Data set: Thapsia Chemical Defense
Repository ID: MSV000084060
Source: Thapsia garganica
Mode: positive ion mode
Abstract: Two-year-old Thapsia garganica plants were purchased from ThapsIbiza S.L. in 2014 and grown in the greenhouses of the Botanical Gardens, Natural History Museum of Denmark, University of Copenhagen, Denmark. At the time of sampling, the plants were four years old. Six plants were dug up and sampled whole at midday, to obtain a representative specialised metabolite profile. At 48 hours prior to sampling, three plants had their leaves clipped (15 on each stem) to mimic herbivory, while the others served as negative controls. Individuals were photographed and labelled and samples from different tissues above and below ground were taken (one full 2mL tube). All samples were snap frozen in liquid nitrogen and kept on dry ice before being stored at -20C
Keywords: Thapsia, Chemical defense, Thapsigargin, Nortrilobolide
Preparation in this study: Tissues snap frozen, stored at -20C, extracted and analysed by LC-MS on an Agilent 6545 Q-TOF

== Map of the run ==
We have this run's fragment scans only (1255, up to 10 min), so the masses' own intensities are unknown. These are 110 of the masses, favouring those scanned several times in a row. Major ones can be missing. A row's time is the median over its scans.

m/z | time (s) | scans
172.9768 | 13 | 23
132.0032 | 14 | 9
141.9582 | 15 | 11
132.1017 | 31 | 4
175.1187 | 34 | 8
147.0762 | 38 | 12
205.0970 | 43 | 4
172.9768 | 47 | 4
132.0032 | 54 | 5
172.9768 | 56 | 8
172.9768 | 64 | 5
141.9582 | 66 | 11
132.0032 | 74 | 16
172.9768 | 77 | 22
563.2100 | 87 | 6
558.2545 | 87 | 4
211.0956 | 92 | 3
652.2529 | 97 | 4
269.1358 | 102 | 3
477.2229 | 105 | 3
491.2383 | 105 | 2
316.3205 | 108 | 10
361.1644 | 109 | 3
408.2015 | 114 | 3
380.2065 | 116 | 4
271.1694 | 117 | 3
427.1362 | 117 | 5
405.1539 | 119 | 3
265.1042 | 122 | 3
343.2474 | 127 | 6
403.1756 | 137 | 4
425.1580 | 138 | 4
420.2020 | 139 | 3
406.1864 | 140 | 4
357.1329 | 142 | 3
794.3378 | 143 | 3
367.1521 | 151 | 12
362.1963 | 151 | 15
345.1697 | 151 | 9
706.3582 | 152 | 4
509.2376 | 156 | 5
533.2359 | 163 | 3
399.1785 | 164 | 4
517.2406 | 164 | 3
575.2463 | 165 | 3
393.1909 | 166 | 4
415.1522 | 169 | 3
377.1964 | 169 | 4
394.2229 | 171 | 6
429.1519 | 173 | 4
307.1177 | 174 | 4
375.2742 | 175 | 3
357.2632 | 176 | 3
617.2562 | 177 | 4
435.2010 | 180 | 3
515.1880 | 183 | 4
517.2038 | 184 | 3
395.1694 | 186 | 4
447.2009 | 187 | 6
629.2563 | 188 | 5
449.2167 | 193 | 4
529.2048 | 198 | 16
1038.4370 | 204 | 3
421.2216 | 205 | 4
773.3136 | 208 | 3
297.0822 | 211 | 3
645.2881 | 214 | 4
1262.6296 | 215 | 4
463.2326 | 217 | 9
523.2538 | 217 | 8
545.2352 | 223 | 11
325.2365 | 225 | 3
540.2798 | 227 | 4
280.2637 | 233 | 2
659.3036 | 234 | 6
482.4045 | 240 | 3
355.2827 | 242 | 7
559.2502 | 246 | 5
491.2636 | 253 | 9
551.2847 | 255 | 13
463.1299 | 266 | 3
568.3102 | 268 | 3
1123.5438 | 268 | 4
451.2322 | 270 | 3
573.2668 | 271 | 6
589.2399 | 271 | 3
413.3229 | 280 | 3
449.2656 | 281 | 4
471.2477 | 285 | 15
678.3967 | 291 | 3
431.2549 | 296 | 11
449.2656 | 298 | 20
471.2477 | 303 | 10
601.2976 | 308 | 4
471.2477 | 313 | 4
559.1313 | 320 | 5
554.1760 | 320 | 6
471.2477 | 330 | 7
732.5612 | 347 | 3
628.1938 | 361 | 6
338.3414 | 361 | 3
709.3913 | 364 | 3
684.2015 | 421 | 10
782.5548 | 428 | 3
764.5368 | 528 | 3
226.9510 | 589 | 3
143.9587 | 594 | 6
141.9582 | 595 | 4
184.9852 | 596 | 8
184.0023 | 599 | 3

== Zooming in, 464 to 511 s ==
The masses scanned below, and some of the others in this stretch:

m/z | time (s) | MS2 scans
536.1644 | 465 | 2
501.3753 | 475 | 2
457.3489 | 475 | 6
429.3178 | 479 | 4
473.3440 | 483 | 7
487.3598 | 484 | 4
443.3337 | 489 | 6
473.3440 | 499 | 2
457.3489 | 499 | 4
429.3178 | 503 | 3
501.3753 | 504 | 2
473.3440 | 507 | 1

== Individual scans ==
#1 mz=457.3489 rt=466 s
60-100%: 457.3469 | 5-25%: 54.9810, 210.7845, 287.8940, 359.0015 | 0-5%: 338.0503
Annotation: Tentative composition C24H50NaO6+. A better scan would help confirm this.

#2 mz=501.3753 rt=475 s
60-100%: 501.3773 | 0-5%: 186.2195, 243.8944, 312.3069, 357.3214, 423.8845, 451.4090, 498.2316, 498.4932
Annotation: Tentative composition C26H54NaO7+. A better scan would help confirm this.

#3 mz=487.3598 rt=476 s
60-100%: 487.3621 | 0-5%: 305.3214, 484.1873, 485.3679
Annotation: Tentative composition C25H52NaO7+. A better scan would help confirm this.

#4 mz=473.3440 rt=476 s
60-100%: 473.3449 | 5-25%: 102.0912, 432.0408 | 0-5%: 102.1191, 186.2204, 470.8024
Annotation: Tentative composition C24H50NaO7+. A better scan would help confirm this.

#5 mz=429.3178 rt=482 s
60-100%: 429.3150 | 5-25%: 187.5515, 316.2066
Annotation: Tentative composition C22H46NaO6+. A better scan would help confirm this.

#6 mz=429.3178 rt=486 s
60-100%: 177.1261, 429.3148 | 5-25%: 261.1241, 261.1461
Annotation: Tentative composition C22H46NaO6+. A better scan would help confirm this. Estimated probability 0.86.
Assigned peaks:
  177.1261 C12H17O+
  429.3148 C22H46NaO6+ (precursor)

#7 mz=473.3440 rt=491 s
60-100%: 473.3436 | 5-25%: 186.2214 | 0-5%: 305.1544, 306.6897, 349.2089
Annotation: Tentative composition C24H50NaO7+. A better scan would help confirm this.

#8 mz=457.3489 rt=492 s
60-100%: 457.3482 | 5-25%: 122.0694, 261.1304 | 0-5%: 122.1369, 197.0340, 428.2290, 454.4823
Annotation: Tentative composition C24H50NaO6+. A better scan would help confirm this. Estimated probability 0.70.
Assigned peaks:
  261.1304 C10H22NaO6+ (loss of C14H28)
  457.3482 C24H50NaO6+ (precursor)
Structure candidates for C24H50O6 [M+Na]+, most likely first:
  0.25 CCCCCCCCCCCCCCOCCOCCOCCOCCOCCO
  0.75 not listed

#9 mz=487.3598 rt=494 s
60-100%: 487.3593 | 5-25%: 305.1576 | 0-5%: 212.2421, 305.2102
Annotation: Ion C25H52NaO7+, likely [M+Na]+ of C25H52O7; structure open. Estimated probability 0.84. Class: Organooxygen compounds. A better scan would help confirm this.
Assigned peaks:
  305.1576 C12H26NaO7+ (loss of C13H26)
  487.3593 C25H52NaO7+ (precursor)
Structure candidates for C25H52O7 [M+Na]+, most likely first:
  0.14 CCCCCCCCCCCCCOCCOCCOCCOCCOCCOCCO
  0.04 CCCCCCCCCCCC(C)OCCOCCOCCOCCOCCOCCO (in silico)
  0.82 not listed

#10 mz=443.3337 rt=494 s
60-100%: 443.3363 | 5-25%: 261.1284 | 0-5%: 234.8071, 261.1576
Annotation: Tentative composition C23H48NaO6+. Estimated probability 0.59.
Assigned peaks:
  261.1284 C10H22NaO6+ (loss of C13H26)
  443.3363 C23H48NaO6+ (precursor)
Structure candidates for C23H48O6 [M+Na]+, most likely first:
  0.37 2-[2-[2-[2-(2-tridecoxyethoxy)ethoxy]ethoxy]ethoxy]ethanol, CCCCCCCCCCCCCOCCOCCOCCOCCOCCO
  0.63 not listed

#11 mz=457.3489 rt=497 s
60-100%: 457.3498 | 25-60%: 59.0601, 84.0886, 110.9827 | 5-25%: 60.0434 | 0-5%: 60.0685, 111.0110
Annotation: Tentative composition C24H50NaO6+. A better scan would help confirm this.

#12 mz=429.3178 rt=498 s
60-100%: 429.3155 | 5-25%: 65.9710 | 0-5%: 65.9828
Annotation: Tentative composition C22H46NaO6+. A better scan would help confirm this.

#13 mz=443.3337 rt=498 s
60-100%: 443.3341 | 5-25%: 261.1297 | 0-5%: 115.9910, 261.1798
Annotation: Tentative composition C23H48NaO6+. Estimated probability 0.82.
Assigned peaks:
  261.1297 C10H22NaO6+ (loss of C13H26)
  443.3341 C23H48NaO6+ (precursor)
Structure candidates for C23H48O6 [M+Na]+, most likely first:
  0.28 2-[2-[2-[2-(2-tridecoxyethoxy)ethoxy]ethoxy]ethoxy]ethanol, CCCCCCCCCCCCCOCCOCCOCCOCCOCCO
  0.05 CC(C)CCCCCCCCCCOCCOCCOCCOCCOCCO
  0.03 CCCCCCCCCC(CCC)OCCOCCOCCOCCOCCO
  0.64 not listed

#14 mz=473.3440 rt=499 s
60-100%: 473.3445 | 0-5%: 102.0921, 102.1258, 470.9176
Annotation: Tentative composition C24H50NaO7+. A better scan would help confirm this.

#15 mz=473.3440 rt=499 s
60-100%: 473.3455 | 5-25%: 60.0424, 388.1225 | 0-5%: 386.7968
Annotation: Tentative composition C24H50NaO7+. A better scan would help confirm this.

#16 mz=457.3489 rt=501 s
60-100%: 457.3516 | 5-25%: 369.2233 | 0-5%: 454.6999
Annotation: Tentative composition C24H50NaO6+. A better scan would help confirm this.

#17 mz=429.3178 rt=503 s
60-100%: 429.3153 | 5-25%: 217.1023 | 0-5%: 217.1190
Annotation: Tentative composition C22H46NaO6+. A better scan would help confirm this.

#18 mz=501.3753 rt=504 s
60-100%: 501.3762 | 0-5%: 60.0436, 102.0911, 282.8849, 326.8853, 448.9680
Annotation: Tentative composition C26H54NaO7+. A better scan would help confirm this.

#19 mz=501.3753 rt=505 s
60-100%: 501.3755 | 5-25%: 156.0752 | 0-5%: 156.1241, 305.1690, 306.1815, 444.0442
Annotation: Tentative composition C26H54NaO7+. A better scan would help confirm this. Estimated probability 0.67.
Structure candidates for C26H54O7 [M+Na]+, most likely first:
  0.33 3,6,9,12,15,18-Hexaoxadotriacontan-1-ol, CCCCCCCCCCCCCCOCCOCCOCCOCCOCCOCCO
  0.67 not listed

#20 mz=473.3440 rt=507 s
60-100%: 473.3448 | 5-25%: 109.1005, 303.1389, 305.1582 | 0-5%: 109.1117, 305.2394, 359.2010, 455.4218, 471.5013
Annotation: Tentative composition C24H50NaO7+. Estimated probability 0.51.
Assigned peaks:
  109.1005 C8H13+
  303.1389 C12H24NaO7+ (loss of C12H26)
  305.1582 C12H26NaO7+ (loss of C12H24)
  359.2010 C16H32NaO7+ (loss of C8H18)
  473.3448 C24H50NaO7+ (precursor)
Structure candidates for C24H50O7 [M+Na]+, most likely first:
  0.27 Hexaethylene glycol monododecyl ether, CCCCCCCCCCCCOCCOCCOCCOCCOCCOCCO
  0.03 CC(C)CC(C)CC(OCCOCCOCCOCCOCCOCCO)C(C)(C)C
  0.70 not listed

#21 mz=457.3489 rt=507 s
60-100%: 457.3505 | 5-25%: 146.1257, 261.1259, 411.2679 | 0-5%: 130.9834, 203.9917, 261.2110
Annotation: Tentative composition C24H50NaO6+. A better scan would help confirm this.

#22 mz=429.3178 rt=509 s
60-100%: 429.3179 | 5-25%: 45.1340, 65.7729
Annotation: Tentative composition C22H46NaO6+. A better scan would help confirm this.

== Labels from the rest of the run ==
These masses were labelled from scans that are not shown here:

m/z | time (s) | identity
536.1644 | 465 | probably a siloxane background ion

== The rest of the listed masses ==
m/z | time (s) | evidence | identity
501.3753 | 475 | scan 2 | tentatively C26H54NaO7+
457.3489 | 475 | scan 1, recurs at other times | tentatively C24H50NaO6+ (perhaps background, or a peak's tail)
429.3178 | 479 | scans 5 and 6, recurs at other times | tentatively C22H46NaO6+ (perhaps background, or a peak's tail)
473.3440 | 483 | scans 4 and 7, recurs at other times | tentatively C24H50NaO7+ (perhaps background, or a peak's tail)
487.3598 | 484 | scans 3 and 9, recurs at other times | probably C25H52O7 [M+Na]+ (perhaps background, or a peak's tail)
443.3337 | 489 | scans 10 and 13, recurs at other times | tentatively C23H48NaO6+ (perhaps background, or a peak's tail)
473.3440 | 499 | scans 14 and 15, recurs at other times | tentatively C24H50NaO7+ (perhaps background, or a peak's tail)
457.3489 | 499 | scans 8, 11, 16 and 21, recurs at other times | tentatively C24H50NaO6+ (perhaps background, or a peak's tail)
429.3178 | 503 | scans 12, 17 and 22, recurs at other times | tentatively C22H46NaO6+ (perhaps background, or a peak's tail)
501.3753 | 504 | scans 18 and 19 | tentatively C26H54NaO7+
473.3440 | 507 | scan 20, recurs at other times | tentatively C24H50NaO7+ (perhaps background, or a peak's tail)